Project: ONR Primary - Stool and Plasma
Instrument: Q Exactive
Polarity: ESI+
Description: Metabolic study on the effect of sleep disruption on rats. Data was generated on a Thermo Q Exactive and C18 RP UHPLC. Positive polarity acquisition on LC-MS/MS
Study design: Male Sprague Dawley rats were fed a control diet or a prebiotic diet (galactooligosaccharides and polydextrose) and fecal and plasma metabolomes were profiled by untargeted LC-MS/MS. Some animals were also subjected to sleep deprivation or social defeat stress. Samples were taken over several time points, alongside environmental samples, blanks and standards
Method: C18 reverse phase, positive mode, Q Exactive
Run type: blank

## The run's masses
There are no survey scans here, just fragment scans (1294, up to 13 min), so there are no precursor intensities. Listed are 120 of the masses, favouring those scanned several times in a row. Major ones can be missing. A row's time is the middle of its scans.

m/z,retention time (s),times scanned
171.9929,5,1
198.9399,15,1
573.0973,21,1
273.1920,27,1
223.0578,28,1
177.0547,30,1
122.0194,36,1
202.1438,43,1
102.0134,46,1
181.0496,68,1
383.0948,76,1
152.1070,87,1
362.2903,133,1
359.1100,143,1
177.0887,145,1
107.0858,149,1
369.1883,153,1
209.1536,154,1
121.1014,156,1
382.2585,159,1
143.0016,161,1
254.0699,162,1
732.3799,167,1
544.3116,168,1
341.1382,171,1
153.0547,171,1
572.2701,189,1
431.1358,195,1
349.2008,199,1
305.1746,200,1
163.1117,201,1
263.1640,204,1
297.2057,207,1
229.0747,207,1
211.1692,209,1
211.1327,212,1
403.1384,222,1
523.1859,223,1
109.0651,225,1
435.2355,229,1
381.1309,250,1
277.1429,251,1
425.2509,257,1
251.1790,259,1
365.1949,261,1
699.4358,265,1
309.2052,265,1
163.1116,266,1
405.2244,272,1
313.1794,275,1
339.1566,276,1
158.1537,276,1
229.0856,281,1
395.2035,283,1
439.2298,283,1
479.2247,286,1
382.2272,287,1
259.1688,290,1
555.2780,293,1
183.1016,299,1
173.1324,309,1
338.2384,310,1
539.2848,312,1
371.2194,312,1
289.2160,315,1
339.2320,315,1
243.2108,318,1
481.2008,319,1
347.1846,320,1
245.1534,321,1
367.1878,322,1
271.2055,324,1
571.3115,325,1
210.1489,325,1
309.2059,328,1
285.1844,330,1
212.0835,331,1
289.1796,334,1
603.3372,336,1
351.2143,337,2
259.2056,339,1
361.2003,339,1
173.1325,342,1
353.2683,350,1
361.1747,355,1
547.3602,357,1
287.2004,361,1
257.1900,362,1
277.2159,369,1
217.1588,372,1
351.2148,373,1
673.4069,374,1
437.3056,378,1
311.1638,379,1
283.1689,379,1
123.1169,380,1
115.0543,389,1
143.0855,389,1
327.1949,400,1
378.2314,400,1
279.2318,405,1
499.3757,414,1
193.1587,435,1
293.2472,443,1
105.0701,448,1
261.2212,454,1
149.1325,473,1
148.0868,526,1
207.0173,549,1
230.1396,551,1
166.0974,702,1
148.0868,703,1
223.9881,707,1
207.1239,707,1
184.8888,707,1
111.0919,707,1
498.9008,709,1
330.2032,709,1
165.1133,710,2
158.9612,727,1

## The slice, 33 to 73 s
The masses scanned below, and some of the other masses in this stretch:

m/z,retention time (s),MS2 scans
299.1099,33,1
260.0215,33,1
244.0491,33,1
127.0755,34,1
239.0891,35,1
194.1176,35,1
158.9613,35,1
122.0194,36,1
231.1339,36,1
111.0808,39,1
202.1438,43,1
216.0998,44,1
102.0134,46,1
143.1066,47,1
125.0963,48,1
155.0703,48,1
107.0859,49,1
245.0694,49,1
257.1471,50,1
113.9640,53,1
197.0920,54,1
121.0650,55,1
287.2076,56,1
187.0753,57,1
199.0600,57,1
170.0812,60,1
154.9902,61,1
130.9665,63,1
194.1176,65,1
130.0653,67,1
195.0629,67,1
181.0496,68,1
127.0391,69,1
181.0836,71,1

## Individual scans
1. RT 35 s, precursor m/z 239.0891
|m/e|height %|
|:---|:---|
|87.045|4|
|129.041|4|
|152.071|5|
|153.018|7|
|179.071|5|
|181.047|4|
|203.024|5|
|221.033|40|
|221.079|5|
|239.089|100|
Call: Ion formula probably C10H16NaO5+. Another ion of the same compound would help confirm this.

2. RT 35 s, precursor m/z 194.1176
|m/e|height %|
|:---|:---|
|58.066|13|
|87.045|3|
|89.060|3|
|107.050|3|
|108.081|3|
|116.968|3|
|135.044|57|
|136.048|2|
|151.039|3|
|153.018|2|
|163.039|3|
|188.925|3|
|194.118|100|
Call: [M]+ of C11H16NO2; best candidate, uncertain: (4-carboxyphenyl)methyl-trimethylazanium, C[N+](C)(C)Cc1ccc(C(=O)O)cc1. Confidence 0.55.
Possible structures for C11H16NO2 [M]+ (probability):
- 55% (4-carboxyphenyl)methyl-trimethylazanium, C[N+](C)(C)Cc1ccc(C(=O)O)cc1
- 6% (3-carboxyphenyl)methyl-trimethylazanium, C[N+](C)(C)Cc1cccc(C(=O)O)c1
- 39% other
Annotated peaks:
- m/z 194.118 C11H16NO2+ (precursor)
- m/z 135.044 C8H7O2+ (C3H9N lost)
- m/z 108.081 C7H10N+ (C4H6O2 lost)
- m/z 107.050 C7H7O+ (C4H9NO lost)
- m/z 87.045 C4H7O2+
- m/z 58.066 C3H8N+

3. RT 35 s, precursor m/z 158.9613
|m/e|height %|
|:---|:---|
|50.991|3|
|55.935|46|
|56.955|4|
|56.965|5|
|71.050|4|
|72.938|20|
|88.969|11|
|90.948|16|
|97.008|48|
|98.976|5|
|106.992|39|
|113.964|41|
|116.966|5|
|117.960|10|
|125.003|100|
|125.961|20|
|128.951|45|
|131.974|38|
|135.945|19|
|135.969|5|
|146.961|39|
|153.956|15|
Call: Likely salt cluster ion. Confidence 0.80.

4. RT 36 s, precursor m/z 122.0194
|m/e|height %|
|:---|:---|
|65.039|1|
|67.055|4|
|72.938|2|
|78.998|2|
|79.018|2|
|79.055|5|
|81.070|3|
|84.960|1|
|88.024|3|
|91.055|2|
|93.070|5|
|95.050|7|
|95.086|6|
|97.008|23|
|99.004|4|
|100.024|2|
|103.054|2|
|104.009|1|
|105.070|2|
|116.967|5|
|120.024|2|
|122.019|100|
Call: No confident match or formula.

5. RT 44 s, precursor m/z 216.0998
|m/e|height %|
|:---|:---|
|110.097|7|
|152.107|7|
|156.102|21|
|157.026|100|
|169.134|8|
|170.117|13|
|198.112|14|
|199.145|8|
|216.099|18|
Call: Ion formula probably C11H15NNaO2+. Confidence 0.67.
Possible structures for C11H15NO2 [M+Na]+ (probability):
- 11% 2-phenyl-2-(trimethylazaniumyl)acetate, C[N+](C)(C)C(C(=O)[O-])c1ccccc1
- 89% other
Annotated peaks:
- m/z 216.099 C11H15NNaO2+ (precursor)
- m/z 157.026 C8H6NaO2+ (C3H9N lost)
- m/z 156.102 C8H14NO2+ (C3HNa lost)
- m/z 152.107 C9H14NO+ (C2HNaO lost)
- m/z 110.097 C7H12N+

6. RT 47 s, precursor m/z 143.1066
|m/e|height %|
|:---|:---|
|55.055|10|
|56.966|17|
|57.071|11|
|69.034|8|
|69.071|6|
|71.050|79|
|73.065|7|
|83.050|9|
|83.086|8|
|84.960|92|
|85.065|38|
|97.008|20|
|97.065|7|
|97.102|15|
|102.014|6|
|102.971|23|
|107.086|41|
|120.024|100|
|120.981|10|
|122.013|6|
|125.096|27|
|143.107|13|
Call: Composition C8H15O2+; not identified further. Much of the strong signal is not assigned to this ion.

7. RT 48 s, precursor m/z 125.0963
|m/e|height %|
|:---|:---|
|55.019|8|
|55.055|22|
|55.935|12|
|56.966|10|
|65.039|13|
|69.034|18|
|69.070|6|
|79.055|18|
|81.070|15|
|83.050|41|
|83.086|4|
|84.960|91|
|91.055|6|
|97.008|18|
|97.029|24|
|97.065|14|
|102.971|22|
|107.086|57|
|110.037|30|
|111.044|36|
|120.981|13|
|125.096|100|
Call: Likely formula C8H12O ([M+H]+, ion C8H13O+).

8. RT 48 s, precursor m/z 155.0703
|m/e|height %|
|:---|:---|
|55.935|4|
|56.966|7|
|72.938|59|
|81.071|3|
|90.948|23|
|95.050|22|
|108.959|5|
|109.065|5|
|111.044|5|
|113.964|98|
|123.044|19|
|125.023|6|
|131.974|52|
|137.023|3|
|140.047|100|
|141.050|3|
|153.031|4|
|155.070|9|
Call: Likely formula C8H10O3 ([M+H]+, ion C8H11O3+). Much of the strong signal is not assigned to this ion.

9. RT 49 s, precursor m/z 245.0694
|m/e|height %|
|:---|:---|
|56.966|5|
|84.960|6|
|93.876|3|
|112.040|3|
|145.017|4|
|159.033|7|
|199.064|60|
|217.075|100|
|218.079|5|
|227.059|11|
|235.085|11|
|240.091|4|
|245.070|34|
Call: Likely metal adduct ion. Confidence 0.85.

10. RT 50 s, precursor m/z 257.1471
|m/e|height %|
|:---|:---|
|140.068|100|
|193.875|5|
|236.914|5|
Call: Ion formula probably C10H22N2NaO4+. Confidence 0.80. Class: Carboxylic acids and derivatives.
Annotated peaks:
- m/z 140.068 C5H11NNaO2+

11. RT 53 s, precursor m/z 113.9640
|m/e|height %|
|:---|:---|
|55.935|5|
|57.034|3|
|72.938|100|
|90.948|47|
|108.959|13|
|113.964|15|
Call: Likely iron adduct ion: FeC2H4NO+. Confidence 0.97.

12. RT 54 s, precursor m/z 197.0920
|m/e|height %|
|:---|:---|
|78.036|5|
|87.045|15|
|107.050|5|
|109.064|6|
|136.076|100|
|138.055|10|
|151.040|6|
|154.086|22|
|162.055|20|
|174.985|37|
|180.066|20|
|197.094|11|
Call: Likely formula C9H12N2O3 ([M+H]+, ion C9H13N2O3+). Confidence 0.88.
Possible structures for C9H12N2O3 [M+H]+ (probability):
- 10% NC(=O)c1ccn(CCCC(=O)O)c1 (in silico)
- 4% NC(=O)c1cccn1CCCC(=O)O (in silico)
- 86% other
Annotated peaks:
- m/z 197.094 C9H13N2O3+ (precursor)
- m/z 180.066 C9H10NO3+ (NH3 lost)
- m/z 162.055 C9H8NO2+ (H2O + NH3 lost)
- m/z 154.086 C8H12NO2+ (HNCO lost)
- m/z 151.040 C8H7O3+ (CH6N2 lost)
- m/z 138.055 C7H8NO2+ (C2H5NO lost)
- m/z 136.076 C8H10NO+ (CH3NO2 lost)
- m/z 109.064 C7H9O+ (C2H4N2O2 lost)
- m/z 107.050 C7H7O+ (C2H6N2O2 lost)
- m/z 87.045 C4H7O2+

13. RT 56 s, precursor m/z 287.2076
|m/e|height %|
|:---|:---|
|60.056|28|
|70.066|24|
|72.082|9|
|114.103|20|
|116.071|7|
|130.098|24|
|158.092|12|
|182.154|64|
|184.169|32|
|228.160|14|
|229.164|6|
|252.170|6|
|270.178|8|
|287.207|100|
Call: Likely formula C13H26N4O3 ([M+H]+, ion C13H27N4O3+). Confidence 0.98.
Annotated peaks:
- m/z 287.207 C13H27N4O3+ (precursor)
- m/z 252.170 C13H22N3O2+ (H2O + NH3 lost)
- m/z 228.160 C12H22NO3+ (CH5N3 lost)
- m/z 184.169 C11H22NO+
- m/z 182.154 C11H20NO+
- m/z 158.092 C6H12N3O2+
- m/z 130.098 C5H12N3O+
- m/z 116.071 C5H10NO2+
- m/z 114.103 C5H12N3+
- m/z 72.082 C4H10N+
- m/z 70.066 C4H8N+

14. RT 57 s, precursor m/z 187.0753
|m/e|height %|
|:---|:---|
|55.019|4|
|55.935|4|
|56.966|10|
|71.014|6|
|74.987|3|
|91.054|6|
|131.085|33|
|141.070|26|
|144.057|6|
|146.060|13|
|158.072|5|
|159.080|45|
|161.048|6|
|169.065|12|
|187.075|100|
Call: Composition C12H11O2+; not identified further. Confidence 1.00.
Annotated peaks:
- m/z 187.075 C12H11O2+ (precursor)
- m/z 169.065 C12H9O+ (H2O lost)
- m/z 159.080 C11H11O+ (CO lost)
- m/z 158.072 C11H10O+•
- m/z 144.057 C10H8O+•
- m/z 141.070 C11H9+ (CH2O2 lost)
- m/z 131.085 C10H11+ (C2O2 lost)
- m/z 91.054 C7H7+ (C5H4O2 lost)
- m/z 71.014 C3H3O2+
- m/z 55.019 C3H3O+

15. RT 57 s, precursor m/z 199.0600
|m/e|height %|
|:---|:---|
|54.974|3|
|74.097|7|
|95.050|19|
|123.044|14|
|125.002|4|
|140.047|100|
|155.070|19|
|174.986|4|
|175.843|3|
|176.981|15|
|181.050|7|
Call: [M+H]+, C9H10O5, COc1cc(C(=O)O)cc(OC)c1O, Syringic acid [level 2].
Annotated peaks:
- m/z 181.050 C9H9O4+ (H2O lost)
- m/z 155.070 C8H11O3+ (CO2 lost)
- m/z 140.047 C7H8O3+•
- m/z 123.044 C7H7O2+ (C2H4O3 lost)
- m/z 95.050 C6H7O+

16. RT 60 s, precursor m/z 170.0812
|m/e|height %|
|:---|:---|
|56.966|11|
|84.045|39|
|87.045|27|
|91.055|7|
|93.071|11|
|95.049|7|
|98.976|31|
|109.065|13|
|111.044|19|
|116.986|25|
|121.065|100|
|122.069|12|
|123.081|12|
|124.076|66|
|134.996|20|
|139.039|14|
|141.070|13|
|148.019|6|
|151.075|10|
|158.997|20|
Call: Likely formula C8H11NO3 ([M+H]+, ion C8H12NO3+).

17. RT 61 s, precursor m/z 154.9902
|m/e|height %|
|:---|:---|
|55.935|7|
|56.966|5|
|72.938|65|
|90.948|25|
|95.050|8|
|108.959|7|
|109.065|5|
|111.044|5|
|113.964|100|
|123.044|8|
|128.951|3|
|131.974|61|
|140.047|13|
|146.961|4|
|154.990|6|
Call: Likely inorganic or metal-containing ion. Confidence 0.80.

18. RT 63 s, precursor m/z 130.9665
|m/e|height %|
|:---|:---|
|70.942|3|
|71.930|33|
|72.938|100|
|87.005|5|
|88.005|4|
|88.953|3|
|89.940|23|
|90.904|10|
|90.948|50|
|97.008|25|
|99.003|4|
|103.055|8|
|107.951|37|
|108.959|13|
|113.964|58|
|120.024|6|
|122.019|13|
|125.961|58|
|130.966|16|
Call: Likely inorganic or metal-containing ion. Confidence 0.80.

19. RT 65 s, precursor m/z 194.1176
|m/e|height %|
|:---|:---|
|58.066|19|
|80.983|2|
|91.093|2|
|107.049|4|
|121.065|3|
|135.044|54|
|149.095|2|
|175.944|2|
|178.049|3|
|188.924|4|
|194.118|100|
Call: [M]+ of C11H16NO2; best candidate, uncertain: (4-carboxyphenyl)methyl-trimethylazanium, C[N+](C)(C)Cc1ccc(C(=O)O)cc1. Confidence 0.56.
Possible structures for C11H16NO2 [M]+ (probability):
- 56% (4-carboxyphenyl)methyl-trimethylazanium, C[N+](C)(C)Cc1ccc(C(=O)O)cc1
- 6% (3-carboxyphenyl)methyl-trimethylazanium, C[N+](C)(C)Cc1cccc(C(=O)O)c1
- 38% other
Annotated peaks:
- m/z 194.118 C11H16NO2+ (precursor)
- m/z 149.095 C10H13O+ (CH3NO lost)
- m/z 135.044 C8H7O2+ (C3H9N lost)
- m/z 121.065 C8H9O+ (C3H7NO lost)
- m/z 107.049 C7H7O+ (C4H9NO lost)
- m/z 58.066 C3H8N+

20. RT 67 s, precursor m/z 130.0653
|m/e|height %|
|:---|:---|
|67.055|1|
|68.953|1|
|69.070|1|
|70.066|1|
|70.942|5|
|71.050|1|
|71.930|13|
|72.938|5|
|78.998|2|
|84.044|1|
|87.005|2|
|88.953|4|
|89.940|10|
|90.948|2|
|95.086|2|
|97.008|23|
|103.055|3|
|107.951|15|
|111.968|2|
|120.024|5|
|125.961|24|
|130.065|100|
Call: Ion formula probably C9H8N+.

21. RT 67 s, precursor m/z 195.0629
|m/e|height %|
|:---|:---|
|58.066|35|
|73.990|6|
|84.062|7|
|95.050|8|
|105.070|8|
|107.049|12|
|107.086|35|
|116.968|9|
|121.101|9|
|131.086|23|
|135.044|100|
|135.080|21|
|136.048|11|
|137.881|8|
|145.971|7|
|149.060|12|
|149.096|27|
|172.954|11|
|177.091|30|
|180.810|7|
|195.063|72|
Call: Ion formula probably C8H12NaO4+.

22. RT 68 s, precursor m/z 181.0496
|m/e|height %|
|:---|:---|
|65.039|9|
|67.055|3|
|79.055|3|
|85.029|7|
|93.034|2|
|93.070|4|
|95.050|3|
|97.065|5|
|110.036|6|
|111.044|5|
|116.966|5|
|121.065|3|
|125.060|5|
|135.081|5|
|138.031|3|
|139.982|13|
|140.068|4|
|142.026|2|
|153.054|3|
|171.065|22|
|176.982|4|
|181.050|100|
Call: [M+H-H2O]+ of C9H10O5; best candidate, uncertain: Syringic acid, COc1cc(C(=O)O)cc(OC)c1O. Confidence 0.69. Class: Benzene and substituted derivatives.
Possible structures for C9H10O5 [M+H-H2O]+ (probability):
- 69% Syringic acid, COc1cc(C(=O)O)cc(OC)c1O
- 4% 3-Hydroxy-4,5-dimethoxybenzoic acid, COc1cc(C(=O)O)cc(O)c1OC
- 27% other
Annotated peaks:
- m/z 181.050 C9H9O4+ (precursor)
- m/z 153.054 C8H9O3+ (CO lost)
- m/z 142.026 C6H6O4+•
- m/z 138.031 C7H6O3+•
- m/z 125.060 C7H9O2+ (C2O2 lost)
- m/z 111.044 C6H7O2+ (C3H2O2 lost)
- m/z 110.036 C6H6O2+•
- m/z 97.065 C6H9O+ (C3O3 lost)
- m/z 95.050 C6H7O+ (C3H2O3 lost)
- m/z 93.070 C7H9+ (C2O4 lost)
- m/z 93.034 C6H5O+ (C3H4O3 lost)
- m/z 85.029 C4H5O2+ (C5H4O2 lost)
- m/z 79.055 C6H7+
- m/z 67.055 C5H7+
- m/z 65.039 C5H5+

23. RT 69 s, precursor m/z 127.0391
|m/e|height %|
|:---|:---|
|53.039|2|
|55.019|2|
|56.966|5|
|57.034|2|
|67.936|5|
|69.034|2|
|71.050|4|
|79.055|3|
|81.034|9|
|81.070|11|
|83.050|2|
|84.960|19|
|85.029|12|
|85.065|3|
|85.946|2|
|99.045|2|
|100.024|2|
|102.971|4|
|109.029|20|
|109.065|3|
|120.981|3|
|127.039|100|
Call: Ion formula probably C6H7O3+.

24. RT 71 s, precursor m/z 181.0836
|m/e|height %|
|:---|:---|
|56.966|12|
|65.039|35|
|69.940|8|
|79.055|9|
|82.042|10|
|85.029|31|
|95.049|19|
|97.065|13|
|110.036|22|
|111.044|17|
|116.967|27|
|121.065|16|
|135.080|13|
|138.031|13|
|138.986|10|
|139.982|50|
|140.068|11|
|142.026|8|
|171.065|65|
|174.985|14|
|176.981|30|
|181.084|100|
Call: Low-mass fragments fit 111.044 C6H7O2+, 97.065 C6H9O+, 85.029 C4H5O2+.

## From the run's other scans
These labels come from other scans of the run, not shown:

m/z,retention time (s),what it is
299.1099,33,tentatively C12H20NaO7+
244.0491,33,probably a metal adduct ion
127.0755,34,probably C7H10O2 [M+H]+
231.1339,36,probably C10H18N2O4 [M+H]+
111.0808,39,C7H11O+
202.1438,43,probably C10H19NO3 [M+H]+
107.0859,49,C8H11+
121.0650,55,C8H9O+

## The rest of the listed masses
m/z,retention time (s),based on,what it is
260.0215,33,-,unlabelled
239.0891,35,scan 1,tentatively C10H16NaO5+
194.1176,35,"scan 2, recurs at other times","tentatively (4-carboxyphenyl)methyl-trimethylazanium, C11H16NO2 [M]+, usually a lab contaminant (perhaps background, or a peak's tail)"
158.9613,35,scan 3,probably a salt cluster ion
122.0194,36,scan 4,unlabelled
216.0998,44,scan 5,tentatively C11H15NNaO2+
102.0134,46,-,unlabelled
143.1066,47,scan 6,probably C8H15O2+ (the spectrum may be mixed)
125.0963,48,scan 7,probably C8H12O [M+H]+
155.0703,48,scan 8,probably C8H10O3 [M+H]+ (the spectrum may be mixed)
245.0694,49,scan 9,probably a metal adduct ion
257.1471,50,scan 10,tentatively C10H22N2NaO4+
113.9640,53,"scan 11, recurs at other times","probably an iron adduct ion (perhaps background, or a peak's tail)"
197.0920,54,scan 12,probably C9H12N2O3 [M+H]+
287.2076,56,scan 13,probably C13H26N4O3 [M+H]+
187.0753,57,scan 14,C12H11O2+
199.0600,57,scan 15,"putatively Syringic acid, C9H10O5 [M+H]+"
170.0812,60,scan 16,probably C8H11NO3 [M+H]+
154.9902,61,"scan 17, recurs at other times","probably an inorganic or metal-containing ion (perhaps background, or a peak's tail)"
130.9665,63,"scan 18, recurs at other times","probably an inorganic or metal-containing ion (perhaps background, or a peak's tail)"
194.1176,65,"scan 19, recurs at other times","tentatively (4-carboxyphenyl)methyl-trimethylazanium, C11H16NO2 [M]+, usually a lab contaminant (perhaps background, or a peak's tail)"
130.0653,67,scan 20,tentatively C9H8N+
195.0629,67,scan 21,tentatively C8H12NaO4+
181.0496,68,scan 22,"tentatively Syringic acid, C9H10O5 [M+H-H2O]+"
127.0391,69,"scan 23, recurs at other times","tentatively C6H7O3+ (perhaps background, or a peak's tail)"
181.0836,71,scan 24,unlabelled